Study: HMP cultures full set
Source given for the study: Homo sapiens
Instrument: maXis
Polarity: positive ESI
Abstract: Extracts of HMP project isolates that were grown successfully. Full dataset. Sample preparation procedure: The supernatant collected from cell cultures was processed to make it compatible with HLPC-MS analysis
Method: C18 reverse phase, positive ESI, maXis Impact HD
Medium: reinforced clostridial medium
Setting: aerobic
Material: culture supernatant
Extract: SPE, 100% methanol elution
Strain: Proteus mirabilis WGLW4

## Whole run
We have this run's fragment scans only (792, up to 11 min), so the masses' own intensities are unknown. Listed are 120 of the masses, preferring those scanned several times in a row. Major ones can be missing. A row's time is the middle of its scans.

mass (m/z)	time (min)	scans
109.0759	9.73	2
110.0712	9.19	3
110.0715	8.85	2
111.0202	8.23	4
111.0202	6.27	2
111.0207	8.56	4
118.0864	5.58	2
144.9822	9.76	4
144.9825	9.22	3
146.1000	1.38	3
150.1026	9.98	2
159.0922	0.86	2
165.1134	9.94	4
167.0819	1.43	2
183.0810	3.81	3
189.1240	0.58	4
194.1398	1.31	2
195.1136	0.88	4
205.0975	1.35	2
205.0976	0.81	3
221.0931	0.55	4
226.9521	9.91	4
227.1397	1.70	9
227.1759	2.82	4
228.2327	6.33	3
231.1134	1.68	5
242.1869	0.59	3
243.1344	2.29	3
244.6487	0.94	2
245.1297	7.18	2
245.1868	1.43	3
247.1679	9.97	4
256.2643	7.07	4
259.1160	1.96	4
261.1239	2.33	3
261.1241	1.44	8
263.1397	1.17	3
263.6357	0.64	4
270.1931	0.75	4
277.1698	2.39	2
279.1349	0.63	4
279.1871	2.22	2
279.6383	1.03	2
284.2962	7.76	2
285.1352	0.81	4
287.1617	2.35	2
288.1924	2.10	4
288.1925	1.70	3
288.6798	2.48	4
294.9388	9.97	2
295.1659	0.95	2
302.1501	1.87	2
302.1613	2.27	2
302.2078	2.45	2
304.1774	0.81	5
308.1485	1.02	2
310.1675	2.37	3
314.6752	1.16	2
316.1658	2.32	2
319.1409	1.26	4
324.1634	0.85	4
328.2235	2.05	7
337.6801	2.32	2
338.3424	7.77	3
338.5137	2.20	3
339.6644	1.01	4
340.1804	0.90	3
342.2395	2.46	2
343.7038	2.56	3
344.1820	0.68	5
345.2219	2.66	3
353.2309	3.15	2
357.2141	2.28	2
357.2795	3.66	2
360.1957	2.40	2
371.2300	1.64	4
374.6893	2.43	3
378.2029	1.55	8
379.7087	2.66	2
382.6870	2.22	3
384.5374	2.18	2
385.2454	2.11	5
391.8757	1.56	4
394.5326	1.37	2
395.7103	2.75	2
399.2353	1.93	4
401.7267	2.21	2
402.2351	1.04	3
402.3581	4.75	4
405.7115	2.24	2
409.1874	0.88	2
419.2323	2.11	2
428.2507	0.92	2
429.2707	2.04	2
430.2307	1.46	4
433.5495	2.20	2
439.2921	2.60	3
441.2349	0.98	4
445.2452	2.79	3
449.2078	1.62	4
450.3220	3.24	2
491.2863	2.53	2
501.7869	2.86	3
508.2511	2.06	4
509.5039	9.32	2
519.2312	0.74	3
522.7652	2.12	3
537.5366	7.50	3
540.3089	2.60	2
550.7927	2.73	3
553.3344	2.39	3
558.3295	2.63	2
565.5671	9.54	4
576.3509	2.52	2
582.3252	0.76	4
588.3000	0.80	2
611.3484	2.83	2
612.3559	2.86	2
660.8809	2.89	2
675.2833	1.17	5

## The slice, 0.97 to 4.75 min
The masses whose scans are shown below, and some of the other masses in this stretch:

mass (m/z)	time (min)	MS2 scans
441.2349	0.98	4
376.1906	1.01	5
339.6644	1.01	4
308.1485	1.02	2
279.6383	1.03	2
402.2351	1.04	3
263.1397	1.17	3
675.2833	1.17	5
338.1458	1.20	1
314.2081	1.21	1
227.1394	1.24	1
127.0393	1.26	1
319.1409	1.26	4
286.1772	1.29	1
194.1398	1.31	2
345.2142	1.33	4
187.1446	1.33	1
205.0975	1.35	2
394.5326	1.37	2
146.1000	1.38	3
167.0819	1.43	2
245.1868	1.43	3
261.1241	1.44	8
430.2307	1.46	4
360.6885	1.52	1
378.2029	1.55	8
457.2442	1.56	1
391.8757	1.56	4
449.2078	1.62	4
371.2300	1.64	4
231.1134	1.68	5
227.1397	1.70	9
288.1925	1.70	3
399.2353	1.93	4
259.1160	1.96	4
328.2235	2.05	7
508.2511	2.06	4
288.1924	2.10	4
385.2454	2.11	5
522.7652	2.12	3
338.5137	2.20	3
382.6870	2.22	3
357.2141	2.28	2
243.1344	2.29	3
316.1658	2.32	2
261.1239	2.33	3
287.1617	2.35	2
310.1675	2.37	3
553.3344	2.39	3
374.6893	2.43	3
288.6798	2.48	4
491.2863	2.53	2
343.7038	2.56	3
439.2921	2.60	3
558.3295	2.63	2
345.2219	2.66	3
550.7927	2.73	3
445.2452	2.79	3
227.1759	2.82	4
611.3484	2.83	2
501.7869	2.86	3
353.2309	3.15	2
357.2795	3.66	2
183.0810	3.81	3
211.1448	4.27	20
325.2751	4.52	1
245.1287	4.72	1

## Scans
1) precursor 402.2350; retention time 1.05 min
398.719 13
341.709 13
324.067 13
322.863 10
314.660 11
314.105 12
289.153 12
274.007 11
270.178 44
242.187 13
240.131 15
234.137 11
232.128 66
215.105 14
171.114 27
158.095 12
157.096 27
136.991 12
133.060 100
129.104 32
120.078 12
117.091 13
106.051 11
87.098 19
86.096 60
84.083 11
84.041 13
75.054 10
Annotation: Best ion formula, uncertain: C17H32N5O6+.
Candidates for C17H31N5O6 [M+H]+, with the chance of each:
  CC(C)CC(N)C(=O)NCC(=O)NC(C(=O)NC(CC(N)=O)C(=O)O)C(C)C (in silico): 4%
  CCC(C)C(N)C(=O)NCC(=O)NC(C(=O)NC(CC(N)=O)C(=O)O)C(C)C (in silico): 3%
  CC(N)C(=O)NC(C(=O)NC(C(=O)NC(CC(N)=O)C(=O)O)C(C)C)C(C)C (in silico): 3%
  not listed: 90%
Peak formulas, by exact mass:
  m/z 289.153 C16H21N2O3+
  m/z 270.178 C8H24N5O5+
  m/z 234.137 C13H18N2O2+•
  m/z 232.128 C9H18N3O4+
  m/z 215.105 C14H15O2+
  m/z 158.095 C11H12N+
  m/z 157.096 C7H13N2O2+
  m/z 133.060 C4H9N2O3+
  m/z 117.091 C6H13O2+
  m/z 106.051 C3H8NO3+
  m/z 86.096 C5H12N+

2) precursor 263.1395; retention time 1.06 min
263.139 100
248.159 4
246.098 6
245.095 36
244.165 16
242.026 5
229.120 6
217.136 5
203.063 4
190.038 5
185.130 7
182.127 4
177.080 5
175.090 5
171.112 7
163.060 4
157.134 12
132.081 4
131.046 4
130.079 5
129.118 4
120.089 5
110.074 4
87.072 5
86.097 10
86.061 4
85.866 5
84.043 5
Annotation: Best ion formula, uncertain: C14H19N2O3+. A better scan would help confirm this.

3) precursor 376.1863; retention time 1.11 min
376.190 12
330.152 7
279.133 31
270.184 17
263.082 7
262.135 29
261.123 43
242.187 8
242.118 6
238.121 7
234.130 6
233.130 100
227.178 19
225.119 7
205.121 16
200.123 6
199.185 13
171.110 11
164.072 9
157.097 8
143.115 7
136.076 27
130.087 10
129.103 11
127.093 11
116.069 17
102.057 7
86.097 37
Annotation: Best ion formula, uncertain: C19H26N3O5+.
Candidates for C19H25N3O5 [M+H]+, with the chance of each:
  Pro-Tyr-Pro, O=C(NC(Cc1ccc(O)cc1)C(=O)N1CCCC1C(=O)O)C1CCCN1: 13%
  Tyr-Pro-Pro, NC(Cc1ccc(O)cc1)C(=O)N1CCCC1C(=O)N1CCCC1C(=O)O: 8%
  O=C(NC(Cc1ccccc1O)C(=O)N1CCCC1C(=O)O)C1CCCN1 (in silico): 5%
  O=C(NC(Cc1cccc(O)c1)C(=O)N1CCCC1C(=O)O)C1CCCN1 (in silico): 4%
  not listed: 70%
Peak formulas, by exact mass:
  m/z 376.190 C19H26N3O5+ (precursor)
  m/z 279.133 C14H19N2O4+ (C5H7NO lost)
  m/z 270.184 C18H24NO+
  m/z 263.082 C16H11N2O2+
  m/z 262.135 C17H16N3+
  m/z 261.123 C14H17N2O3+
  m/z 242.118 C15H16NO2+
  m/z 238.121 C16H16NO+
  m/z 227.178 C17H23+
  m/z 205.121 C13H17O2+
  m/z 157.097 C7H13N2O2+
  m/z 136.076 C8H10NO+
  m/z 130.087 C6H12NO2+
  m/z 129.103 C6H13N2O+
  m/z 116.069 C5H10NO2+
  m/z 86.097 C5H12N+

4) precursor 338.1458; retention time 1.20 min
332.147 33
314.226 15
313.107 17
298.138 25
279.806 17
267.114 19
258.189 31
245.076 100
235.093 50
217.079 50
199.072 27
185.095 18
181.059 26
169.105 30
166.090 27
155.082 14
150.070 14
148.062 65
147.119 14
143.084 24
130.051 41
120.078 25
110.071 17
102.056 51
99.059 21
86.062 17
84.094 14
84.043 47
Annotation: Losses from the precursor: SO3 to 258.189. Fragments with one fitting formula: 102.056 C4H8NO2+.

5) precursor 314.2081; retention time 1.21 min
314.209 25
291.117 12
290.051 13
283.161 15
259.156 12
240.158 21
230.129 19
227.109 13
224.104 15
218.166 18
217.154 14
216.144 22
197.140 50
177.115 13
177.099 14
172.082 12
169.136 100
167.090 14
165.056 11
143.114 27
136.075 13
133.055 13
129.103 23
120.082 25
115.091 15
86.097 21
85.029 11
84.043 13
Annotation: Best ion formula, uncertain: C15H28N3O4+. A better scan would help confirm this.

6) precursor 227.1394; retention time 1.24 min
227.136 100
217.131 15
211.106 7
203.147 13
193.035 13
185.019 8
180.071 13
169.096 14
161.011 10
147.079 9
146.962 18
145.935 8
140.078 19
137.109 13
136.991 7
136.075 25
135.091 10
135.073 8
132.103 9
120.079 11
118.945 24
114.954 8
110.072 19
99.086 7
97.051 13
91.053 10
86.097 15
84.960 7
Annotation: Losses from the precursor: C3H9NO2 to 136.075. Fragments with one fitting formula: 86.097 C5H12N+.

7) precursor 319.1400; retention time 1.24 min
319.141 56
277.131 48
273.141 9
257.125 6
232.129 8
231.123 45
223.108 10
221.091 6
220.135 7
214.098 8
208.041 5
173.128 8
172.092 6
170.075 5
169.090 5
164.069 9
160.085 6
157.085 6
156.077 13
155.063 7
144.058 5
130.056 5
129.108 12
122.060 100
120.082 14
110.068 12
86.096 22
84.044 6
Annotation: Likely formula C15H18N4O4 ([M+H]+, ion C15H19N4O4+). A better scan would help confirm this.
Peak formulas, by exact mass:
  m/z 319.141 C15H19N4O4+ (precursor)
  m/z 231.123 C12H15N4O+ (C3H4O3 lost)
  m/z 223.108 C11H15N2O3+ (C4H4N2O lost)
  m/z 221.091 C11H13N2O3+ (C4H6N2O lost)
  m/z 214.098 C12H12N3O+
  m/z 164.069 C9H10NO2+
  m/z 157.085 C8H13O3+
  m/z 156.077 C6H10N3O2+
  m/z 122.060 C7H8NO+
  m/z 86.096 C5H12N+
  m/z 84.044 C4H6NO+

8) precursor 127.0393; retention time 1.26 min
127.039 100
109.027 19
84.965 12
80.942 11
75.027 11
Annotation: Ion formula C6H7O3+; adduct and structure open.

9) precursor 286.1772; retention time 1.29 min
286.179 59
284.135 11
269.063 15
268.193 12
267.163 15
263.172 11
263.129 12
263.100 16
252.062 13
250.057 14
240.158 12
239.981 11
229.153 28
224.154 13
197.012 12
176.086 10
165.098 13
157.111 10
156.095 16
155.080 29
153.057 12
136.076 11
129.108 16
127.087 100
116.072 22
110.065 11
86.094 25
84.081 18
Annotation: Fragments with one fitting formula: 136.076 C8H10NO+, 84.081 C5H10N+. Candidate ion formulas, none certain: C13H24N3O4+, score 0.27.

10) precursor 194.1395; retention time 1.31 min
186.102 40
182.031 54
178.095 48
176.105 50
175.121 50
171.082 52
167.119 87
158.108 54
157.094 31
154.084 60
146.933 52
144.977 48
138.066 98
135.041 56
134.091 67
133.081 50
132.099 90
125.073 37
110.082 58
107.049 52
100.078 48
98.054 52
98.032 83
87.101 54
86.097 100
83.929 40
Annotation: Best ion formula, uncertain: C8H20NO4+. A better scan would help confirm this. Some main peaks are unassigned, so the spectrum may be mixed.

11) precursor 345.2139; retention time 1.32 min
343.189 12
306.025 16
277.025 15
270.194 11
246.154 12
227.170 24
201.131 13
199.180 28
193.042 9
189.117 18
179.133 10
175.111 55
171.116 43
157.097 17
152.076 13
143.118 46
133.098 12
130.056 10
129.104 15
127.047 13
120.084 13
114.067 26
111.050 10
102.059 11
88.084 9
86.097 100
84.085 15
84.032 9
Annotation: Best ion formula, uncertain: C15H29N4O5+. A better scan would help confirm this.
Peak formulas, by exact mass:
  m/z 199.180 C11H23N2O+
  m/z 175.111 C12H15O+
  m/z 171.116 C13H15+
  m/z 157.097 C7H13N2O2+
  m/z 143.118 C7H15N2O+
  m/z 86.097 C5H12N+

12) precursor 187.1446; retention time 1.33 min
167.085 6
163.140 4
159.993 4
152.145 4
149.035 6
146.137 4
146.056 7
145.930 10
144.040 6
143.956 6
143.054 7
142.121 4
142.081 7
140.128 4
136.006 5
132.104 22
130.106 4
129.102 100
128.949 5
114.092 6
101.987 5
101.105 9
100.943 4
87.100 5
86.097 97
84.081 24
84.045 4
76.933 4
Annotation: Likely formula C9H18N2O2 ([M+H]+, ion C9H19N2O2+). A better scan would help confirm this.
Peak formulas, by exact mass:
  m/z 129.102 C6H13N2O+ (C3H6O lost)
  m/z 86.097 C5H12N+
  m/z 84.081 C5H10N+
  m/z 84.045 C4H6NO+

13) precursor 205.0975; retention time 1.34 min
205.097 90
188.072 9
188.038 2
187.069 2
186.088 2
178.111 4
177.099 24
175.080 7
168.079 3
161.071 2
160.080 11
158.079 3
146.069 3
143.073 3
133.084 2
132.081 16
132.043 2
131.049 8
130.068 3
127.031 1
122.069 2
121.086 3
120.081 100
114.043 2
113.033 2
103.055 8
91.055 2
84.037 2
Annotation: Likely formula C11H12N2O2 ([M+H]+, ion C11H13N2O2+). A better scan would help confirm this.
Candidates for C11H12N2O2 [M+H]+, with the chance of each:
  O=C1CNC(=O)C(Cc2ccccc2)N1: 38%
  5-benzyl-1,3-diazinane-4,6-dione, O=C1NCNC(=O)C1Cc1ccccc1: 3%
  not listed: 59%
Peak formulas, by exact mass:
  m/z 205.097 C11H13N2O2+ (precursor)
  m/z 132.081 C9H10N+ (C2H3NO2 lost)
  m/z 131.049 C9H7O+ (C2H6N2O lost)
  m/z 120.081 C8H10N+ (C3H3NO2 lost)

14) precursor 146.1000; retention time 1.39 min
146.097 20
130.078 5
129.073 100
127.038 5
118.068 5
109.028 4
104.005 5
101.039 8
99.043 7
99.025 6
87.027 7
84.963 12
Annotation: Losses from the precursor: NH3 to 129.073. Candidate ion formulas, none certain: C7H16NS+, score 0.71. The first would be C7H15NS as [M+H]+. Under C7H16NS+: fragments: 129.073 C7H13S+, 118.068 C5H12NS+, 87.027 C4H7S+.

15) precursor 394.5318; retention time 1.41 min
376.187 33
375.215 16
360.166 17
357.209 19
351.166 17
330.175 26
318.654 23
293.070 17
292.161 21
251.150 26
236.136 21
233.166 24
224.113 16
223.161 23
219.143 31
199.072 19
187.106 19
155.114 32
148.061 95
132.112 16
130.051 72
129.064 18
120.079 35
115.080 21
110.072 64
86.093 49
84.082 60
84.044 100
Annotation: Fragments with one fitting formula: 132.112 C5H14N3O+, 84.082 C5H10N+, 84.044 C4H6NO+.

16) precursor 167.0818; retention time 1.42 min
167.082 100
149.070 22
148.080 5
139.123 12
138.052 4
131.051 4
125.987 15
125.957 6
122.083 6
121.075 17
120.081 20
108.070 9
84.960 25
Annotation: Likely formula C8H10N2O2 ([M+H]+, ion C8H11N2O2+).

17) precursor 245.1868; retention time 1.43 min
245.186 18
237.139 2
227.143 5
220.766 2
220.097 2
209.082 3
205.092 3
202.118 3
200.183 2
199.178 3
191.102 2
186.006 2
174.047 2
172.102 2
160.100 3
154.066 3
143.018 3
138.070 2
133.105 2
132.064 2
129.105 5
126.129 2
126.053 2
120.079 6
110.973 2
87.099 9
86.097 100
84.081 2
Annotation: Likely formula C12H24N2O3 ([M+H]+, ion C12H25N2O3+). Class: Carboxylic acids and derivatives. A better scan would help confirm this.
Candidates for C12H24N2O3 [M+H]+, with the chance of each:
  Leucylleucine, CC(C)CC(N)C(=O)NC(CC(C)C)C(=O)O: 9%
  H-Leu-Ile-OH, CCC(C)C(NC(=O)C(N)CC(C)C)C(=O)O: 8%
  H-Ile-Leu-OH, CCC(C)C(N)C(=O)NC(CC(C)C)C(=O)O: 4%
  not listed: 79%
Peak formulas, by exact mass:
  m/z 245.186 C12H25N2O3+ (precursor)
  m/z 86.097 C5H12N+

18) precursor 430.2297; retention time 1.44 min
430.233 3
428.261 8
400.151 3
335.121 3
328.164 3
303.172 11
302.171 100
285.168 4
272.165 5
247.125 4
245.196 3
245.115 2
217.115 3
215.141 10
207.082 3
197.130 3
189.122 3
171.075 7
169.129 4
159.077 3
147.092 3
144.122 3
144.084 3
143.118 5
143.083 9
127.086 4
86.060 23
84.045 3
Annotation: Likely formula C18H31N5O7 ([M+H]+, ion C18H32N5O7+). Class: Carboxylic acids and derivatives. A better scan would help confirm this.
Candidates for C18H31N5O7 [M+H]+, with the chance of each:
  CC(C)CC(NC(=O)CN)C(=O)N1CC(O)CC1C(=O)NCC(=O)NC(C)C(=O)O (in silico): 8%
  CCC(C)C(NC(=O)CN)C(=O)N1CC(O)CC1C(=O)NCC(=O)NC(C)C(=O)O (in silico): 3%
  not listed: 89%
Peak formulas, by exact mass:
  m/z 430.233 C18H32N5O7+ (precursor)
  m/z 302.171 C13H24N3O5+
  m/z 285.168 C15H25O5+
  m/z 215.141 C13H17N3+•
  m/z 171.075 C7H11N2O3+
  m/z 143.118 C7H15N2O+
  m/z 86.060 C4H8NO+

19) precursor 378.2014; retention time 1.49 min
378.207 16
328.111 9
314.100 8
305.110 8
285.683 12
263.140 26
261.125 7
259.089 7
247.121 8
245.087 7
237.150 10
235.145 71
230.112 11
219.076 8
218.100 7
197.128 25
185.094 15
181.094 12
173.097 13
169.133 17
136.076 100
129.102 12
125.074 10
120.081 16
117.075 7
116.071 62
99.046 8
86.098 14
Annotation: [M+H]+ of C19H27N3O5; a weak lead is Tyr-Val-Pro, CC(C)C(NC(=O)C(N)Cc1ccc(O)cc1)C(=O)N1CCCC1C(=O)O or something close to it. Class: Carboxylic acids and derivatives.
Peak formulas, by exact mass:
  m/z 247.121 C17H15N2+
  m/z 235.145 C13H19N2O2+
  m/z 230.112 C9H16N3O4+
  m/z 219.076 C11H11N2O3+
  m/z 197.128 C10H17N2O2+
  m/z 185.094 C11H11N3+•
  m/z 173.097 C12H13O+
  m/z 169.133 C9H17N2O+
  m/z 136.076 C8H10NO+
  m/z 129.102 C6H13N2O+
  m/z 120.081 C8H10N+
  m/z 116.071 C5H10NO2+

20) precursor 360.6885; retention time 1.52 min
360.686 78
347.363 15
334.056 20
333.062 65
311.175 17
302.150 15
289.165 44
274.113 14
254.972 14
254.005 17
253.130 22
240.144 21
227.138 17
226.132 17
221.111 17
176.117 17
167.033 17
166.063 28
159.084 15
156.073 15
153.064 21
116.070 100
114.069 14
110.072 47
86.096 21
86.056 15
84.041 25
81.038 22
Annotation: Fragments with one fitting formula: 116.070 C5H10NO2+, 86.096 C5H12N+.

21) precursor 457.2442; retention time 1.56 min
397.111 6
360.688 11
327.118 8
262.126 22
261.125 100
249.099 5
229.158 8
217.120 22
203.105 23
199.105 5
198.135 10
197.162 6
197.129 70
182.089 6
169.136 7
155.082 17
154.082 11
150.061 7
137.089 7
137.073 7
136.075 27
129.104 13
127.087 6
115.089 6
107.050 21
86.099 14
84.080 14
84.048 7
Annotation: Best ion formula, uncertain: C24H33N4O5+.
Candidates for C24H32N4O5 [M+H]+, with the chance of each:
  Mabetailiamide, CC(C)C1NC(=O)C2CCCN2C(=O)C(Cc2ccc(O)cc2)NC(=O)C2CCCN2C1=O: 5%
  Tyr-Lys-Phe, NCCCCC(NC(=O)C(N)Cc1ccc(O)cc1)C(=O)NC(Cc1ccccc1)C(=O)O: 4%
  Phe-Tyr-Lys, NCCCCC(NC(=O)C(Cc1ccc(O)cc1)NC(=O)C(N)Cc1ccccc1)C(=O)O: 3%
  not listed: 88%
Peak formulas, by exact mass:
  m/z 229.158 C16H21O+
  m/z 197.129 C10H17N2O2+
  m/z 155.082 C7H11N2O2+
  m/z 154.082 C3H12N3O4+
  m/z 136.075 C8H10NO+
  m/z 127.087 C6H11N2O+
  m/z 107.050 C7H7O+
  m/z 84.080 C5H10N+

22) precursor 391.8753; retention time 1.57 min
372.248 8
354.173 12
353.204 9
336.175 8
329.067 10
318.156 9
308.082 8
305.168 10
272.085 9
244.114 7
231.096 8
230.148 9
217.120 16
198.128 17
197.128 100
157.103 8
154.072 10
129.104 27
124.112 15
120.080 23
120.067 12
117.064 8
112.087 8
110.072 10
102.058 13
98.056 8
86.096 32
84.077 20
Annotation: Fragments with one fitting formula: 124.112 C8H14N+, 120.080 C8H10N+, 117.064 C4H9N2O2+, 86.096 C5H12N+.

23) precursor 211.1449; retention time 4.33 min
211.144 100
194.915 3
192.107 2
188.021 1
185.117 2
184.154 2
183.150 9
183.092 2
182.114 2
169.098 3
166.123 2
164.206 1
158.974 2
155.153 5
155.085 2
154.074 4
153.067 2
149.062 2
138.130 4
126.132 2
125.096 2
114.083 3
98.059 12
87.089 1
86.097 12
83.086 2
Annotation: [M+H]+ of C11H18N2O2; a weak lead is Cyclo(proline-leucine), CC(C)CC1NC(=O)C2CCCN2C1=O or something close to it.

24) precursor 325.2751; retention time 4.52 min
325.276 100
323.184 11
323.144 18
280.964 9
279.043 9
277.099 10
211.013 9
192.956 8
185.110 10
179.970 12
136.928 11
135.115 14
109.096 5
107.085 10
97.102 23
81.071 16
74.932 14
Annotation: Fragments with one fitting formula: 107.085 C8H11+, 97.102 C7H13+, 81.071 C6H9+.

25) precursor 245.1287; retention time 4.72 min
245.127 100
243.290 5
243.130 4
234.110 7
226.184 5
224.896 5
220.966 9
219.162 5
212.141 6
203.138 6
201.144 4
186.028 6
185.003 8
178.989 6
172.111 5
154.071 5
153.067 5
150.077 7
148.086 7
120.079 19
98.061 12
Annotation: [M+H]+ of C14H16N2O2; a weak lead is cyclo(L-Phe-D-Pro), O=C1NC(Cc2ccccc2)C(=O)N2CCCC12 or something close to it.

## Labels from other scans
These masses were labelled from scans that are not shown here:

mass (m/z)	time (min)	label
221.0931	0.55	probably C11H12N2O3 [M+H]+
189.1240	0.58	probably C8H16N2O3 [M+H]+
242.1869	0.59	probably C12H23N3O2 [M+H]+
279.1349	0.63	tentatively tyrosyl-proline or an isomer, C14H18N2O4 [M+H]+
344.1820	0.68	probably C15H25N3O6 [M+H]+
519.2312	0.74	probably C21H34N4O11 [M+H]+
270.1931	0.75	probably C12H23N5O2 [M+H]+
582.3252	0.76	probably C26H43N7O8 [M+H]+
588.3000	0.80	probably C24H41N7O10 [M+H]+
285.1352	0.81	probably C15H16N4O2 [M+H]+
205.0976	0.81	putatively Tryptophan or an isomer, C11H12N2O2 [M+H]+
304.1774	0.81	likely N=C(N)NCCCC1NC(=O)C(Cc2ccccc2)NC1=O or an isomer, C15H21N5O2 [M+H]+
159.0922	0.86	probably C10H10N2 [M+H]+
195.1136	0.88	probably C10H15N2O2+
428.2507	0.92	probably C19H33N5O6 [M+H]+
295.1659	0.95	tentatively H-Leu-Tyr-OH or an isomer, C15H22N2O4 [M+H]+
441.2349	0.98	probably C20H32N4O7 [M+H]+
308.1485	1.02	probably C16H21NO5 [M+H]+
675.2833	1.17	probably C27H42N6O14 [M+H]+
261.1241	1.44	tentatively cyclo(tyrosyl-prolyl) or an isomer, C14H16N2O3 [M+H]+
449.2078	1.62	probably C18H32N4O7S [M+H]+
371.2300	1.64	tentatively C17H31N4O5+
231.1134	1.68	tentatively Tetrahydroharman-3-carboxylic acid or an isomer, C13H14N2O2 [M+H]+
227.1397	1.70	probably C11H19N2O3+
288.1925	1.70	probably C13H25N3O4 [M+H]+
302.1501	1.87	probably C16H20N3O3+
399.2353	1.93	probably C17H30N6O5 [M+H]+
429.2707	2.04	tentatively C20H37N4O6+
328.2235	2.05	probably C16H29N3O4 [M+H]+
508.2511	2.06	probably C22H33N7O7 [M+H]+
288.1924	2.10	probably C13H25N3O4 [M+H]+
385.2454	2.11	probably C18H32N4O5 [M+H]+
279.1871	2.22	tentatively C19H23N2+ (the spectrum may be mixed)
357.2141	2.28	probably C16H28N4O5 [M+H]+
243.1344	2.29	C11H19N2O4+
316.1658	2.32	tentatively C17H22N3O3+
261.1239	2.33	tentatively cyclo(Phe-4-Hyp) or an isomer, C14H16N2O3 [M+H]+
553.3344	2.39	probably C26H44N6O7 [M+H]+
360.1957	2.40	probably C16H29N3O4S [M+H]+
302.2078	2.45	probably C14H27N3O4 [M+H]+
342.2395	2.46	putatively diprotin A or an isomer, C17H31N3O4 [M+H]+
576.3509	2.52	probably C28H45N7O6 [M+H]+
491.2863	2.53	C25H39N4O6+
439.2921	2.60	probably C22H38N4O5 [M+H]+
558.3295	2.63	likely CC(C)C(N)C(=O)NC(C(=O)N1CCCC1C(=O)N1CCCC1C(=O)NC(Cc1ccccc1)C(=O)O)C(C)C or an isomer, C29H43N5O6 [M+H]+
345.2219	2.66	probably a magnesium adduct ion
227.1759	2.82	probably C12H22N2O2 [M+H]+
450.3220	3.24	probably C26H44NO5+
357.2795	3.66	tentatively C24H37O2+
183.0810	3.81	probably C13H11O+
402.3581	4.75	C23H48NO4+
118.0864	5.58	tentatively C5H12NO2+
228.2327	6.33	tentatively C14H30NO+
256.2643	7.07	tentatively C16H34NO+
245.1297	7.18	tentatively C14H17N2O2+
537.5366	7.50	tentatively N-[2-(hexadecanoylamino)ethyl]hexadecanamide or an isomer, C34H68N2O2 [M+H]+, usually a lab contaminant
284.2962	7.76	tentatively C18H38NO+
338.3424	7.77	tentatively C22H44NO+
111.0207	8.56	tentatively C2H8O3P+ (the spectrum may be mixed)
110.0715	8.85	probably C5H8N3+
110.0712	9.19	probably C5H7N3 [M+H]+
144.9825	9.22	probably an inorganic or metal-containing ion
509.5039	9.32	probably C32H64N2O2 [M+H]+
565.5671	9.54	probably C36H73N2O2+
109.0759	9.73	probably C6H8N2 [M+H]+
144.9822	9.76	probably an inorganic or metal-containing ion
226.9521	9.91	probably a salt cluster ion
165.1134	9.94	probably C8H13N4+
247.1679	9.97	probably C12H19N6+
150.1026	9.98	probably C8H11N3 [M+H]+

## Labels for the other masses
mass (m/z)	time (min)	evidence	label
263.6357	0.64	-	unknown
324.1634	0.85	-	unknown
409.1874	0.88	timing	probably [2M+H]+ of the molecule that gives 205.0976 (putatively Tryptophan or an isomer)
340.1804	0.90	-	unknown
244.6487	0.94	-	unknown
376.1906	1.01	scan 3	tentatively C19H26N3O5+
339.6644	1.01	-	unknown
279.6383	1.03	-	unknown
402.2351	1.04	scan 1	tentatively C17H32N5O6+
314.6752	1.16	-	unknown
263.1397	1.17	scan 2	tentatively C14H19N2O3+
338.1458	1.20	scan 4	unknown
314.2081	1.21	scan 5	tentatively C15H28N3O4+
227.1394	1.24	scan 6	unknown
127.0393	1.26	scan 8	probably C6H7O3+
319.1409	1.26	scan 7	probably C15H18N4O4 [M+H]+
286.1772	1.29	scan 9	unknown
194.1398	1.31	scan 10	tentatively C8H20NO4+ (the spectrum may be mixed)
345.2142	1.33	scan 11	tentatively C15H29N4O5+
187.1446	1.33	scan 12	probably C9H18N2O2 [M+H]+
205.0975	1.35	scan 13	probably C11H12N2O2 [M+H]+
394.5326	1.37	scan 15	unknown
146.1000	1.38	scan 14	unknown
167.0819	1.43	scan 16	probably C8H10N2O2 [M+H]+
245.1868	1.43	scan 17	probably C12H24N2O3 [M+H]+
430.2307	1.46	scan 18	probably C18H31N5O7 [M+H]+
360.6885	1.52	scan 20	unknown
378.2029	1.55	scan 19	tentatively Tyr-Val-Pro or an isomer, C19H27N3O5 [M+H]+
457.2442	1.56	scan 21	tentatively C24H33N4O5+
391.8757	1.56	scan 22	unknown
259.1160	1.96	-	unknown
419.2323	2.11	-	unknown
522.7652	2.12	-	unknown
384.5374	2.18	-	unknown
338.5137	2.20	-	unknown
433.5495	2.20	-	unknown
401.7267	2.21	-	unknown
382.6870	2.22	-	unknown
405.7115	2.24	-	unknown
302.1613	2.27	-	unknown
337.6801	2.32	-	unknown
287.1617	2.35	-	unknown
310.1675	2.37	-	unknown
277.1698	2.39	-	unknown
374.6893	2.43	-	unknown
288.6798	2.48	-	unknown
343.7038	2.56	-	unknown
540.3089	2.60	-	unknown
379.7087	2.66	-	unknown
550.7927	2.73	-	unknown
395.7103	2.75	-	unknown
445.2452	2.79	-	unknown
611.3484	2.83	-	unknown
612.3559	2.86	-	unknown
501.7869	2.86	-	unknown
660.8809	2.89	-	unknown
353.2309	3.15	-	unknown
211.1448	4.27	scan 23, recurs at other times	tentatively Cyclo(proline-leucine) or an isomer, C11H18N2O2 [M+H]+ (perhaps background, or a peak's tail)
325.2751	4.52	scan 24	unknown
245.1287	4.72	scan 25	tentatively cyclo(L-Phe-D-Pro) or an isomer, C14H16N2O2 [M+H]+
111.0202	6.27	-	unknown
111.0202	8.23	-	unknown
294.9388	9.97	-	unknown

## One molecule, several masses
- At 0.81 min, 2 masses probably come from one molecule, putatively Tryptophan or an isomer (C11H12N2O2): 205.0976 [M+H]+ and 409.1874 [2M+H]+.